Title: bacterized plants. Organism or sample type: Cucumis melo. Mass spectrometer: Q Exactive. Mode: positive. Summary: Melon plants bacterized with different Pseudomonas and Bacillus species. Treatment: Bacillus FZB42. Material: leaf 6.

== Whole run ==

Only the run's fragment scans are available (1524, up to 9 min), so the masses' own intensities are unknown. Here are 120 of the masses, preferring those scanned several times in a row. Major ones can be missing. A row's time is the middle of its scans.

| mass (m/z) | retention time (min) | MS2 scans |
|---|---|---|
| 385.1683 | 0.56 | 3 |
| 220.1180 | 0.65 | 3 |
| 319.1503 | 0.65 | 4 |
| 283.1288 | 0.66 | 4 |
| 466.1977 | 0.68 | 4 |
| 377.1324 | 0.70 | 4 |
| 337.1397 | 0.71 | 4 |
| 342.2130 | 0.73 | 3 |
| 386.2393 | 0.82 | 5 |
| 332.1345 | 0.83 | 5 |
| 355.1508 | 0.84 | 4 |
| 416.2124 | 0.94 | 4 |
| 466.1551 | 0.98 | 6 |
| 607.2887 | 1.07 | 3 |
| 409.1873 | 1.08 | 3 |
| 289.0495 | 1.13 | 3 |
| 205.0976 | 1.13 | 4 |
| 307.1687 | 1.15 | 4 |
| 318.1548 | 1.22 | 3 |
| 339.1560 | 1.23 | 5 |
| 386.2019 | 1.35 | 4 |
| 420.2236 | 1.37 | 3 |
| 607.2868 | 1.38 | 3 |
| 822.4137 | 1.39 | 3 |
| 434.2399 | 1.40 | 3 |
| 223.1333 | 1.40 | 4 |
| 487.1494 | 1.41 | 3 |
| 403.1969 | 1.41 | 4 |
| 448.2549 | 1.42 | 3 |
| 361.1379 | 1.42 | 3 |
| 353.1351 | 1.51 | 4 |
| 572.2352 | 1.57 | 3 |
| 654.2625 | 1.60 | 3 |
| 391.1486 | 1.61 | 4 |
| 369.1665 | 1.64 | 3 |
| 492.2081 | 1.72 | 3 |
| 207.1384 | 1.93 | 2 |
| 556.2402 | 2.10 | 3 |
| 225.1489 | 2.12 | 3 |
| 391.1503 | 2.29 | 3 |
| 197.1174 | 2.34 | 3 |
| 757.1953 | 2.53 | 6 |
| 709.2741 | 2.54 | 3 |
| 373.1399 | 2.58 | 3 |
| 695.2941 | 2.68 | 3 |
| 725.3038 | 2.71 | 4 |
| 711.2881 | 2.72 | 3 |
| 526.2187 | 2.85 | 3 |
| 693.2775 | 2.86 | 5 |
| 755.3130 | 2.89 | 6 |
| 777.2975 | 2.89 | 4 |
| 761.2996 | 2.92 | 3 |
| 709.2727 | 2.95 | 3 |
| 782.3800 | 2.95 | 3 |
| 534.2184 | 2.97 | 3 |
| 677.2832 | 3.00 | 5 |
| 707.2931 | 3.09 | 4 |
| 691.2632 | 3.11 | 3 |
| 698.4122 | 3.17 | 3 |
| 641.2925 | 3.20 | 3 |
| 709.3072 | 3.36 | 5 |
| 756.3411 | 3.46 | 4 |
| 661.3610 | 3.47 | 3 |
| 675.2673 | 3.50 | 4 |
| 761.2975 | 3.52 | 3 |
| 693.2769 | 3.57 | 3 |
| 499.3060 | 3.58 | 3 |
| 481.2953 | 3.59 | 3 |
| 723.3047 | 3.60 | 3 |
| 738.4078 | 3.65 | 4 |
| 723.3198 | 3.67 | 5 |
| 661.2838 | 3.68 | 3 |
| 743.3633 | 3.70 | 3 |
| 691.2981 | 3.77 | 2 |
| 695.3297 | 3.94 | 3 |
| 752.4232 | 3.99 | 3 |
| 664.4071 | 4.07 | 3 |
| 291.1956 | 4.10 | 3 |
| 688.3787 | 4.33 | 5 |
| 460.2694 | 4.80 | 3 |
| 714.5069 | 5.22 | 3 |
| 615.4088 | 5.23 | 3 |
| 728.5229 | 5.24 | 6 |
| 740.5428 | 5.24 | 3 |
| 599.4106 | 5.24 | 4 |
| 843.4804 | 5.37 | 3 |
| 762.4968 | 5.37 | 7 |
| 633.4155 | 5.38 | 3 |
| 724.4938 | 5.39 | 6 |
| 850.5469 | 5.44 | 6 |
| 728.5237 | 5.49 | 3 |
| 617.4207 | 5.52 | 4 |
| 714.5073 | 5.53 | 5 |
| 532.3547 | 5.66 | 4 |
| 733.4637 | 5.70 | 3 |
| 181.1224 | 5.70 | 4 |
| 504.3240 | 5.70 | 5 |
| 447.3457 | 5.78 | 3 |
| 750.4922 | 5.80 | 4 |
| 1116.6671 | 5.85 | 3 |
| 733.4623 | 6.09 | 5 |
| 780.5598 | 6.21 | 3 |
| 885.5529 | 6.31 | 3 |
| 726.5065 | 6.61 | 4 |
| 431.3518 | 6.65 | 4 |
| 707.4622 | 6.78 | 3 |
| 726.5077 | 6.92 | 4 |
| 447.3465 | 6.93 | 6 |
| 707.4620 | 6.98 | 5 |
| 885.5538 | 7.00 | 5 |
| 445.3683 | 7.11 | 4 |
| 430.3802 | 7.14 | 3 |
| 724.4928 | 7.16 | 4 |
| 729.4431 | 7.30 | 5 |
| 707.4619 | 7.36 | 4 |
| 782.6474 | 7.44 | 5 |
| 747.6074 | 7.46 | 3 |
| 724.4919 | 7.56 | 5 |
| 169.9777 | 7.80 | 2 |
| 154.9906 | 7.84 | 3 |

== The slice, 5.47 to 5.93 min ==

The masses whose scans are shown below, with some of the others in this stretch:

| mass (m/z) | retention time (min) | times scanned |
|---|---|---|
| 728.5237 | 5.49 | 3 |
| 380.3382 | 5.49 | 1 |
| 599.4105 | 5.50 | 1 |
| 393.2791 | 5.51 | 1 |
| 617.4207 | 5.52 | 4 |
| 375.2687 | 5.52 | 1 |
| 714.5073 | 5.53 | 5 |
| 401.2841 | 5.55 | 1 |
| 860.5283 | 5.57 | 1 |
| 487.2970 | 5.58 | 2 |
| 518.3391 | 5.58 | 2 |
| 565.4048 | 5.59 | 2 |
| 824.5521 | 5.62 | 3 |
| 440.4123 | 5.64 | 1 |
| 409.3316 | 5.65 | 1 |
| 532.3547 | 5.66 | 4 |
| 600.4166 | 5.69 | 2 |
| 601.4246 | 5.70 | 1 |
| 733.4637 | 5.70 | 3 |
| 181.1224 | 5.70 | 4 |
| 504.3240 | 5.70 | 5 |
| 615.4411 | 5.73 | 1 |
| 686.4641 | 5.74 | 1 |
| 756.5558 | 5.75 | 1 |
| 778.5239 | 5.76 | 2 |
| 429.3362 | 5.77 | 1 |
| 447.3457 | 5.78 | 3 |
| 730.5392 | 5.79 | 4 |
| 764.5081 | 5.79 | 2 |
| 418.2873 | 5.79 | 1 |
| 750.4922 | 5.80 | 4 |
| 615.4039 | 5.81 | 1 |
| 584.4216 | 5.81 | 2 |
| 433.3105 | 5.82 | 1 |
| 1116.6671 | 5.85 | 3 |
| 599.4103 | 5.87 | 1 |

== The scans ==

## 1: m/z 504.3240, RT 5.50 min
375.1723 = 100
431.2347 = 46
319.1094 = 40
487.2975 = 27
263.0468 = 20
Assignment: [M+NH4]+ of C29H43O4P; best candidate, uncertain: CC(C)(C)c1cc2c(c(C(C)(C)C)c1)OP(=O)(O)Oc1c(cc(C(C)(C)C)cc1C(C)(C)C)C2. Estimated probability 0.63.
Chance of each structure for C29H43O4P [M+NH4]+:
- CC(C)(C)c1cc2c(c(C(C)(C)C)c1)OP(=O)(O)Oc1c(cc(C(C)(C)C)cc1C(C)(C)C)C2 63%
- other 37%

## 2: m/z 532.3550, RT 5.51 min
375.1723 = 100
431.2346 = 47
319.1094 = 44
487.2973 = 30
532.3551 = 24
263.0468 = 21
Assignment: Best ion formula, uncertain: C31H48NO6+. The selected precursor is its M+2 isotope peak.

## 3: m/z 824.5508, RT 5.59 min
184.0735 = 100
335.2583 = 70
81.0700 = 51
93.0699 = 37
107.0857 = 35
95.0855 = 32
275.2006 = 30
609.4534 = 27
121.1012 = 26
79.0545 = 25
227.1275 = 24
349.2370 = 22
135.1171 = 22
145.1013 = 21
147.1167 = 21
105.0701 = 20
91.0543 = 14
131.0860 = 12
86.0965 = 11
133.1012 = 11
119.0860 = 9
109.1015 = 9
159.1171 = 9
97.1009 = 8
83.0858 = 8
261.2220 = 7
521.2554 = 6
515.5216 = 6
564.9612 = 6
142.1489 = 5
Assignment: Low-mass fragments fit 121.1012 C9H13+, 107.0857 C8H11+, 95.0855 C7H11+, 93.0699 C7H9+, 81.0700 C6H9+.

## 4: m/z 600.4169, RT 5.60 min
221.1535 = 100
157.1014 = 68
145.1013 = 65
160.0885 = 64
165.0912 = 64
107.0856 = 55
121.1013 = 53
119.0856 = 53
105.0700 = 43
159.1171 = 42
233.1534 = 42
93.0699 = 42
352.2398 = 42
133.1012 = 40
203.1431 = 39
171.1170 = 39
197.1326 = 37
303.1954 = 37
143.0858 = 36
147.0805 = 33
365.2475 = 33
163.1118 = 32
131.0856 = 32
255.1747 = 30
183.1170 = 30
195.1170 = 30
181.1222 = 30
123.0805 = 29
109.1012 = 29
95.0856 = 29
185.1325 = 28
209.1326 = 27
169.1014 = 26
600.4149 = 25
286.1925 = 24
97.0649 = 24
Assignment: Ranked ion formulas (unconfirmed): C36H59NO4P+ 0.12. Low-mass fragments fit 157.1014 C12H13+, 145.1013 C11H13+, 121.1013 C9H13+, 119.0856 C9H11+, 107.0856 C8H11+.

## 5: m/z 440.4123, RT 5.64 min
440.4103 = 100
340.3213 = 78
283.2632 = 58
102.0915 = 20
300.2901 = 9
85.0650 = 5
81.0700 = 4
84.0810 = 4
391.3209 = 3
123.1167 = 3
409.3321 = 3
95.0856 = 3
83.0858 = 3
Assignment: Likely formula C27H53NO3 ([M+H]+, ion C27H54NO3+). Estimated probability 0.97. Class: Fatty Acyls.
Chance of each structure for C27H53NO3 [M+H]+:
- CCCCCCCCCCCCCCCC(=O)OCCN1C(C)(C)CC(O)CC1(C)C (in silico) 20%
- other 80%

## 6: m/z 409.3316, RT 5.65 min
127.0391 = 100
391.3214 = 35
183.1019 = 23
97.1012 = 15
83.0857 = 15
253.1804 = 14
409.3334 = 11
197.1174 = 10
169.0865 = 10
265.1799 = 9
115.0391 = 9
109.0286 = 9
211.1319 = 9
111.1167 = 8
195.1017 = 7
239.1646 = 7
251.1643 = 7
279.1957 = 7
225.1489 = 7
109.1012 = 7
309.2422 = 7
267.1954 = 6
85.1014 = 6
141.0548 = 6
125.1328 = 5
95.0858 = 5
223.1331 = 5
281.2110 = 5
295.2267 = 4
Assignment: The ion is C25H45O4+. Estimated probability 0.97.

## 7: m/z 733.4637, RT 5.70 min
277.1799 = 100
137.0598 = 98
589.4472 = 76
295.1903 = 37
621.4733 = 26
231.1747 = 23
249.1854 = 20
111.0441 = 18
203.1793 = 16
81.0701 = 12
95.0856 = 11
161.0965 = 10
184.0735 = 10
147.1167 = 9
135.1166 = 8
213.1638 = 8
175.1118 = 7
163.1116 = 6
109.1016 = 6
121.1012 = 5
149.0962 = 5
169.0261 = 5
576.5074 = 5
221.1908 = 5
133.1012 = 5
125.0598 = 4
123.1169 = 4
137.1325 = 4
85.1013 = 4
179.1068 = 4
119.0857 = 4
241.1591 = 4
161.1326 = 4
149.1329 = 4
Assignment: Ranked ion formulas (unconfirmed): C40H65N2O10+ 0.24. Low-mass fragments fit 147.1167 C11H15+, 135.1166 C10H15+, 111.0441 C6H7O2+, 95.0856 C7H11+, 81.0701 C6H9+.

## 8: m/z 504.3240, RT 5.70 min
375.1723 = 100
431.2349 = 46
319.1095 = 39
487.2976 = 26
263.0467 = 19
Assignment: [M+NH4]+ of C29H43O4P; best candidate, uncertain: CC(C)(C)c1cc2c(c(C(C)(C)C)c1)OP(=O)(O)Oc1c(cc(C(C)(C)C)cc1C(C)(C)C)C2. Estimated probability 0.63.
Chance of each structure for C29H43O4P [M+NH4]+:
- CC(C)(C)c1cc2c(c(C(C)(C)C)c1)OP(=O)(O)Oc1c(cc(C(C)(C)C)cc1C(C)(C)C)C2 63%
- other 37%

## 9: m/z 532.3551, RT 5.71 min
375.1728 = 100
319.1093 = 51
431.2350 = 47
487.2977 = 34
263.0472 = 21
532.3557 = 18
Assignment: Ranked ion formulas (unconfirmed): C31H51NO4P+ 0.34. Losses from the precursor: C2H7N to 487.2977.

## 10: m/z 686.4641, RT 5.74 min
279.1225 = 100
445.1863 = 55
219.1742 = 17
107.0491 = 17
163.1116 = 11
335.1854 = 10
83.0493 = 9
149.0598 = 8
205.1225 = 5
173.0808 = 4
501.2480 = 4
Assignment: Likely formula C40H60O8 ([M+NH4]+, ion C40H64NO8+). Estimated probability 0.96. Class: Benzene and substituted derivatives.
Chance of each structure for C40H60O8 [M+NH4]+:
- CC(C)(C)c1cc(CCC(=O)OCC2(COC(=O)CCc3cc(C(C)(C)C)c(O)c(C(C)(C)C)c3)COCOC2)cc(C(C)(C)C)c1O (in silico) 19%
- CC(COC=O)(COC(=O)CCc1cc(C(C)(C)C)c(O)c(C(C)(C)C)c1)COC(=O)CCc1cc(C(C)(C)C)c(O)c(C(C)(C)C)c1 5%
- other 76%

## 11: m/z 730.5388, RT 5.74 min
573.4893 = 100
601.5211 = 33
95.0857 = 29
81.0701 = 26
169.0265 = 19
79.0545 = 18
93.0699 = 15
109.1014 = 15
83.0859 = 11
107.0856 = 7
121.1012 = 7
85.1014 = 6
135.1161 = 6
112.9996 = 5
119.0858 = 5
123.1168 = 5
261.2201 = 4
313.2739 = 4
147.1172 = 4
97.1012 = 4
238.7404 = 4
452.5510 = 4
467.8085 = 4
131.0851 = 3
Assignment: Best ion formula, uncertain: C40H77NO8P+. Estimated probability 0.55.

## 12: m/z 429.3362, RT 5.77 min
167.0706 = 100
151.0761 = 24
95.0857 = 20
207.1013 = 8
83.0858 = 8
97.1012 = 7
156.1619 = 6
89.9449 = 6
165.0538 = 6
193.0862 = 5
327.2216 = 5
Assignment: The ion is C28H45O3+. Estimated probability 1.00. Class: Prenol lipids.

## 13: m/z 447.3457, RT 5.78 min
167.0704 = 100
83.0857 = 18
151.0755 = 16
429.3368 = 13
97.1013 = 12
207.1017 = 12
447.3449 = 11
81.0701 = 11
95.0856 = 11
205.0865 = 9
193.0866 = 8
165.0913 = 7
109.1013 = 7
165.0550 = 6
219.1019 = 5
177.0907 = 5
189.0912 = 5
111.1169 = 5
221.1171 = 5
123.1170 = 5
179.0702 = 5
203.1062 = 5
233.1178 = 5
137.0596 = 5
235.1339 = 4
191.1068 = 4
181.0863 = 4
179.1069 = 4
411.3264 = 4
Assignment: Best ion formula, uncertain: C28H47O4+. Estimated probability 0.78.

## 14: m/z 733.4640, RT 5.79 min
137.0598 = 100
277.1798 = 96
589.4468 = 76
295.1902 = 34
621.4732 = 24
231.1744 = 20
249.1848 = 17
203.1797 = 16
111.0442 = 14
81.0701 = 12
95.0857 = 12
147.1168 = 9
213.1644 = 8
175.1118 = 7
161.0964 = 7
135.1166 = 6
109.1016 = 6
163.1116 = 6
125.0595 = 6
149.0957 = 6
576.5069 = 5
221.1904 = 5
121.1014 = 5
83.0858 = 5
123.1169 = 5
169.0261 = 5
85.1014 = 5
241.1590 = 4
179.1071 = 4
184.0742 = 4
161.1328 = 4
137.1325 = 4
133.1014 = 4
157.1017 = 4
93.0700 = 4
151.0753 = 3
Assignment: Ranked ion formulas (unconfirmed): C40H65N2O10+ 0.25. Low-mass fragments fit 147.1168 C11H15+, 135.1166 C10H15+, 111.0442 C6H7O2+, 95.0857 C7H11+, 81.0701 C6H9+.

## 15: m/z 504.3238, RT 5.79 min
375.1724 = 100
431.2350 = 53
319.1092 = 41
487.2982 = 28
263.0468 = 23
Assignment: [M+NH4]+ of C29H43O4P; best candidate, uncertain: CC(C)(C)c1cc2c(c(C(C)(C)C)c1)OP(=O)(O)Oc1c(cc(C(C)(C)C)cc1C(C)(C)C)C2. Estimated probability 0.63.
Chance of each structure for C29H43O4P [M+NH4]+:
- CC(C)(C)c1cc2c(c(C(C)(C)C)c1)OP(=O)(O)Oc1c(cc(C(C)(C)C)cc1C(C)(C)C)C2 63%
- other 37%

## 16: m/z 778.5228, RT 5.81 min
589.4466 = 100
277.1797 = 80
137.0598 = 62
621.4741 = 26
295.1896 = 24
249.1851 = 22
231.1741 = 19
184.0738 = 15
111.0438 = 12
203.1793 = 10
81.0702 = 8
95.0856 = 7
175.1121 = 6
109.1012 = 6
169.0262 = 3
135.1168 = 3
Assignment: Low-mass fragments fit 109.1012 C8H13+, 95.0856 C7H11+, 81.0702 C6H9+.

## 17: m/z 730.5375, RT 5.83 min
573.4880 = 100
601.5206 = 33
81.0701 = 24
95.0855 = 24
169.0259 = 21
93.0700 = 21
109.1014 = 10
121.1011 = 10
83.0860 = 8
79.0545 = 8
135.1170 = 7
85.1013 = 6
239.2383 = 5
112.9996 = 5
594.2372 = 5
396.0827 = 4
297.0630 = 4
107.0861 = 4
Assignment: Best ion formula, uncertain: C40H77NO8P+. Estimated probability 0.55.

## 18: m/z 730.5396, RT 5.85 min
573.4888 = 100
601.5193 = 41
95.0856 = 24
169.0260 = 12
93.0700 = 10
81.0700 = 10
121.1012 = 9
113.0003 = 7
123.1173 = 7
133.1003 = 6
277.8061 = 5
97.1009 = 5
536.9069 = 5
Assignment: Best ion formula, uncertain: C40H77NO8P+. Estimated probability 0.55.

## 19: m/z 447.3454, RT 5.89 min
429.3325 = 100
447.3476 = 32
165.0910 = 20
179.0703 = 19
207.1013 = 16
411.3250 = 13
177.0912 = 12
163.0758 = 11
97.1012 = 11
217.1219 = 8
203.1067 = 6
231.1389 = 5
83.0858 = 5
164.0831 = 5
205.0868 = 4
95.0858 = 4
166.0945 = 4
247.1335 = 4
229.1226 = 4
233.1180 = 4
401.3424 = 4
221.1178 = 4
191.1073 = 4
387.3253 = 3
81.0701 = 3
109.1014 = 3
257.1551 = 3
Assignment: Best ion formula, uncertain: C28H47O4+. This scan alone may not settle the call. Estimated probability 0.82.
Chance of each structure for C28H46O4 [M+H]+:
- Cc1c(O)cc2c(c1C(=O)O)OC(C)(CCCC(C)CCCC(C)CCCC(C)C)CC2 28%
- CC1=C(C)C(=O)C2(CCC(C)(CCCC(C)CCCC(C)CCCC(C)C)O2)C(=O)C1=O 7%
- CCCCC=CCCCCCCCCCCCCCCCC1=C(O)C(=O)C(C)=C(O)C1=O 3%
- CC(=O)c1c(O)cc(O)c2c1OC(C)(CCCC(C)CCCC(C)CCCC(C)C)CC2 3%
- other 59%

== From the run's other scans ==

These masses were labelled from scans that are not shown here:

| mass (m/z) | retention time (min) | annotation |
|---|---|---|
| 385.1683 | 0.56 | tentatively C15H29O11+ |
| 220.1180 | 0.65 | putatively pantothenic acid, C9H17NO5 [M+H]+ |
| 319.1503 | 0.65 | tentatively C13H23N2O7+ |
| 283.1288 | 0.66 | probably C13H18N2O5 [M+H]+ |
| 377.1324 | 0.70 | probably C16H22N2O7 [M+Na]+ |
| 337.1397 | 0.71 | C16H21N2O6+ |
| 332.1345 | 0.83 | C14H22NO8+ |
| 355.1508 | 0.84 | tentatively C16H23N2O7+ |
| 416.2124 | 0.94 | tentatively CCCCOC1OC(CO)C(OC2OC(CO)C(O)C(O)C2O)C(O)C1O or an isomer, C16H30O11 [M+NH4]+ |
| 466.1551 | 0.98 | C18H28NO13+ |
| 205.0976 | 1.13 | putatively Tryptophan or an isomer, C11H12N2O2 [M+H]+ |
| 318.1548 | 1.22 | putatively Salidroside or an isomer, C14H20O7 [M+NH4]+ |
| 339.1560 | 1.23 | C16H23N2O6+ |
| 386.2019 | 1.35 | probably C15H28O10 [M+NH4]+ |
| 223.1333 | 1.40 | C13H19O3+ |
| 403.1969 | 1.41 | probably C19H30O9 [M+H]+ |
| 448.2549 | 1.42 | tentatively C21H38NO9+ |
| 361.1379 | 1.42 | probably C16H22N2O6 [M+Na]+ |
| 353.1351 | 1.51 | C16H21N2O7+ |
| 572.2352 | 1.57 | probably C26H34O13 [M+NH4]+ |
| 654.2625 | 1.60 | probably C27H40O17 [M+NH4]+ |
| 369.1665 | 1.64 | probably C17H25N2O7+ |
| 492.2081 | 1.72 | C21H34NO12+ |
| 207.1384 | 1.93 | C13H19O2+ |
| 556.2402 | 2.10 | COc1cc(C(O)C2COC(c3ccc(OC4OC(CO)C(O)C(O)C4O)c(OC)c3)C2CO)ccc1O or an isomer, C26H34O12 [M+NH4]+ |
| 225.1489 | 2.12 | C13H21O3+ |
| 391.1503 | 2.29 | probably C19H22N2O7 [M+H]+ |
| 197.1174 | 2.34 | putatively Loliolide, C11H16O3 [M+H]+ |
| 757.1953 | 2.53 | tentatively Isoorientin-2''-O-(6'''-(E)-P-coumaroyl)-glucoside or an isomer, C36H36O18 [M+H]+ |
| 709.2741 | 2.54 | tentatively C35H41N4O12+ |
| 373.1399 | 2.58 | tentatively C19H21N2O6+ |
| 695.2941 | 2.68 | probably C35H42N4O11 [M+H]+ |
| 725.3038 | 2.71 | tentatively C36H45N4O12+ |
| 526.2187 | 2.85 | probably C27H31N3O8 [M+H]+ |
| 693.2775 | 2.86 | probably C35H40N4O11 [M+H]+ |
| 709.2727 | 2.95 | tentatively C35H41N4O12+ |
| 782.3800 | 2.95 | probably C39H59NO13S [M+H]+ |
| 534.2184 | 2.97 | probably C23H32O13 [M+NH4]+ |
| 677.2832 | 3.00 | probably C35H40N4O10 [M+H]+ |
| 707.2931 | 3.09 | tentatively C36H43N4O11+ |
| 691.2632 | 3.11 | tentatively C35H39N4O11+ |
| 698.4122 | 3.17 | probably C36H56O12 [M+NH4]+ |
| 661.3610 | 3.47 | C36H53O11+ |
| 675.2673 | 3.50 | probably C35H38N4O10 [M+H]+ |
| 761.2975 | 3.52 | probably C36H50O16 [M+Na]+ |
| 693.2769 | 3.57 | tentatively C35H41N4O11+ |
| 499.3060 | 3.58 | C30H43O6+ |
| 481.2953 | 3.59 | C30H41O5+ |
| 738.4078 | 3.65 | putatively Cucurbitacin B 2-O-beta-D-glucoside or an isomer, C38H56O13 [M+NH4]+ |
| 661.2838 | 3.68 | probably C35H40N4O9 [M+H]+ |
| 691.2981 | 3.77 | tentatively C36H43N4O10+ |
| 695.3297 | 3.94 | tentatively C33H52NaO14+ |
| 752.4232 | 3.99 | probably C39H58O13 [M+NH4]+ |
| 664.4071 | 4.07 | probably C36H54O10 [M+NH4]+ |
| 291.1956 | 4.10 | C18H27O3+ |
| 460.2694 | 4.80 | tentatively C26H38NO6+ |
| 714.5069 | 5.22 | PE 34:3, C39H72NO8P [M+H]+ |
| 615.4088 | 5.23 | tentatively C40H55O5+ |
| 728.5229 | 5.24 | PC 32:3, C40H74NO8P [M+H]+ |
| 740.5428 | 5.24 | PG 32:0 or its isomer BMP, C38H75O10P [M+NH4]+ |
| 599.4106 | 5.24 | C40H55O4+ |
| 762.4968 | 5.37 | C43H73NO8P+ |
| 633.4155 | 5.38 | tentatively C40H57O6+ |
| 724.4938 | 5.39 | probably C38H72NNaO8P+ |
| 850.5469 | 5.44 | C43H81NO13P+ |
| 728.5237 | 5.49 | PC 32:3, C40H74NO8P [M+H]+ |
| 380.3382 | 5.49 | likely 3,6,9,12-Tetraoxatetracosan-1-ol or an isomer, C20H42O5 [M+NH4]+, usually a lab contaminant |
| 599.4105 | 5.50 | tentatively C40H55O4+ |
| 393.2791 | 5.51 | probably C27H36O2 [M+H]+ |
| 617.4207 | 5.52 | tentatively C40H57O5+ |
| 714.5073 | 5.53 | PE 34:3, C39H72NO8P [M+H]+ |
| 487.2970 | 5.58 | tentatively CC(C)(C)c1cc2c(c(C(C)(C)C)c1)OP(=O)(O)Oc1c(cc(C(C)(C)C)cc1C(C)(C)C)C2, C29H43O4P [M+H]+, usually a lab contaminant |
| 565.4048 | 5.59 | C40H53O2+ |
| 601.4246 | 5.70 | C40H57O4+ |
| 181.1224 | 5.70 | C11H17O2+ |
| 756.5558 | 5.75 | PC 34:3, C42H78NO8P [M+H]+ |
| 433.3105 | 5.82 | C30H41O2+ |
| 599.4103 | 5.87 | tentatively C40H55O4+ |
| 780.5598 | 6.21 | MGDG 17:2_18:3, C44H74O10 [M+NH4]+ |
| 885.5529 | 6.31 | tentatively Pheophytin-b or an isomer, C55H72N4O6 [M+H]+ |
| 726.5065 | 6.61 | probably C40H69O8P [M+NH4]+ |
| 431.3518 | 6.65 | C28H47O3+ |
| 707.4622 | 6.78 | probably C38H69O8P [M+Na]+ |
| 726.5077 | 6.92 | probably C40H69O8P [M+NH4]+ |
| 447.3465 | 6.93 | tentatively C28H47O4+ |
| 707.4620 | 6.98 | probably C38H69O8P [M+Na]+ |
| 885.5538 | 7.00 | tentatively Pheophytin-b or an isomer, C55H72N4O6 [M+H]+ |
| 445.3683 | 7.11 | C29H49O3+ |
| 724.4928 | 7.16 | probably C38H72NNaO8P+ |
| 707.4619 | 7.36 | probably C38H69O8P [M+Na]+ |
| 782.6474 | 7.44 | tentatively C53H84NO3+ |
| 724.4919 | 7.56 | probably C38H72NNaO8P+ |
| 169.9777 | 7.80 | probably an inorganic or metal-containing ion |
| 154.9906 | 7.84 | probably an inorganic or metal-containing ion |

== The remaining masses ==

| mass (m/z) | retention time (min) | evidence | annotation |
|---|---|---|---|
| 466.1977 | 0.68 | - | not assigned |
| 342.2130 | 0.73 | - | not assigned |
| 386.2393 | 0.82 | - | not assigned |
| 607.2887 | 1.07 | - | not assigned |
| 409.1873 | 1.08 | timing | probably [2M+H]+ of the molecule that gives 205.0976 (putatively Tryptophan or an isomer) |
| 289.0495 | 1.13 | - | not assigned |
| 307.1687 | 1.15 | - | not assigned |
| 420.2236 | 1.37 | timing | probably [M+NH4]+ of the molecule that gives 403.1969 (C19H30O9) |
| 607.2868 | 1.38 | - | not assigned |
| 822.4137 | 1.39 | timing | probably [2M+NH4]+ of the molecule that gives 403.1969 (C19H30O9) |
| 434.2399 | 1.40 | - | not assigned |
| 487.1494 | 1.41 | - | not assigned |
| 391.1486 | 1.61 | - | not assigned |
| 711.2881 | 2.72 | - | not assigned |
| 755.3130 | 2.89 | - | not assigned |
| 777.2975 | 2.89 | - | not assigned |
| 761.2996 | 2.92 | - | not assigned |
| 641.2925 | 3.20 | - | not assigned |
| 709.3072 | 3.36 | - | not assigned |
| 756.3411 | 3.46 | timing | probably [M+NH4]+ of the molecule that gives 761.2975 (C36H50O16) |
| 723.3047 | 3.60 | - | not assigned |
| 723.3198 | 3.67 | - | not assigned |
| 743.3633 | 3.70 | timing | probably [M+Na]+ of the molecule that gives 738.4078 (putatively Cucurbitacin B 2-O-beta-D-glucoside or an isomer) |
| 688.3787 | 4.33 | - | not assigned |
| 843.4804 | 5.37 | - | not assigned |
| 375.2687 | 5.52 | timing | probably [M+H-H2O]+ of the molecule that gives 393.2791 (C27H36O2) |
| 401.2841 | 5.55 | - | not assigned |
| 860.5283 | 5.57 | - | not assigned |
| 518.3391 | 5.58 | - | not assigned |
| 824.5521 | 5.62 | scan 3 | not assigned |
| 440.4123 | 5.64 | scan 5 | probably C27H53NO3 [M+H]+ |
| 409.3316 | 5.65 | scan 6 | C25H45O4+ |
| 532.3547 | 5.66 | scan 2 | perhaps an isotope peak of C31H48NO6+ |
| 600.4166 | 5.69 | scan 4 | not assigned |
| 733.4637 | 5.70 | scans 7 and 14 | not assigned |
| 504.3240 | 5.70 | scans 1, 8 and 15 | tentatively CC(C)(C)c1cc2c(c(C(C)(C)C)c1)OP(=O)(O)Oc1c(cc(C(C)(C)C)cc1C(C)(C)C)C2, C29H43O4P [M+NH4]+, usually a lab contaminant |
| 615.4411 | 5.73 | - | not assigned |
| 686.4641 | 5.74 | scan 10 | probably C40H60O8 [M+NH4]+ |
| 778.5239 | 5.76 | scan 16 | not assigned |
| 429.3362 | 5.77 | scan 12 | C28H45O3+ |
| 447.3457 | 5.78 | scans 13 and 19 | tentatively C28H47O4+ |
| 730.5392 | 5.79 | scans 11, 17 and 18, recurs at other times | tentatively C40H77NO8P+ (perhaps background, or a peak's tail) |
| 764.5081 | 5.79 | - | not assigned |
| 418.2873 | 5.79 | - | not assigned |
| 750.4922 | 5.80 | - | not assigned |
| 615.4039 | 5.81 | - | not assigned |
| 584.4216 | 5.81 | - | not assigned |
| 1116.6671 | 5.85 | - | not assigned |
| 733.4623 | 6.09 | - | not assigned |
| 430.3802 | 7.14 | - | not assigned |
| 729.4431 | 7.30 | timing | probably [M+2Na-H]+ of the molecule that gives 707.4619 (C38H69O8P) |
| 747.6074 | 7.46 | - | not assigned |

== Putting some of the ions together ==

- At 1.13 min, 2 masses probably come from one molecule, putatively Tryptophan or an isomer (C11H12N2O2): 205.0976 [M+H]+ and 409.1873 [2M+H]+.
- At 1.41 min, 3 masses probably come from one molecule, C19H30O9: 403.1969 [M+H]+, 420.2236 [M+NH4]+ and 822.4137 [2M+NH4]+.
- At 3.52 min, 2 masses probably come from one molecule, C36H50O16: 761.2975 [M+Na]+ and 756.3411 [M+NH4]+.
- At 3.65 min, 2 masses probably come from one molecule, putatively Cucurbitacin B 2-O-beta-D-glucoside or an isomer (C38H56O13): 738.4078 [M+NH4]+ and 743.3633 [M+Na]+.
- At 5.51 min, 2 masses probably come from one molecule, C27H36O2: 393.2791 [M+H]+ and 375.2687 [M+H-H2O]+.
- At 7.36 min, 2 masses probably come from one molecule, C38H69O8P: 707.4619 [M+Na]+ and 729.4431 [M+2Na-H]+.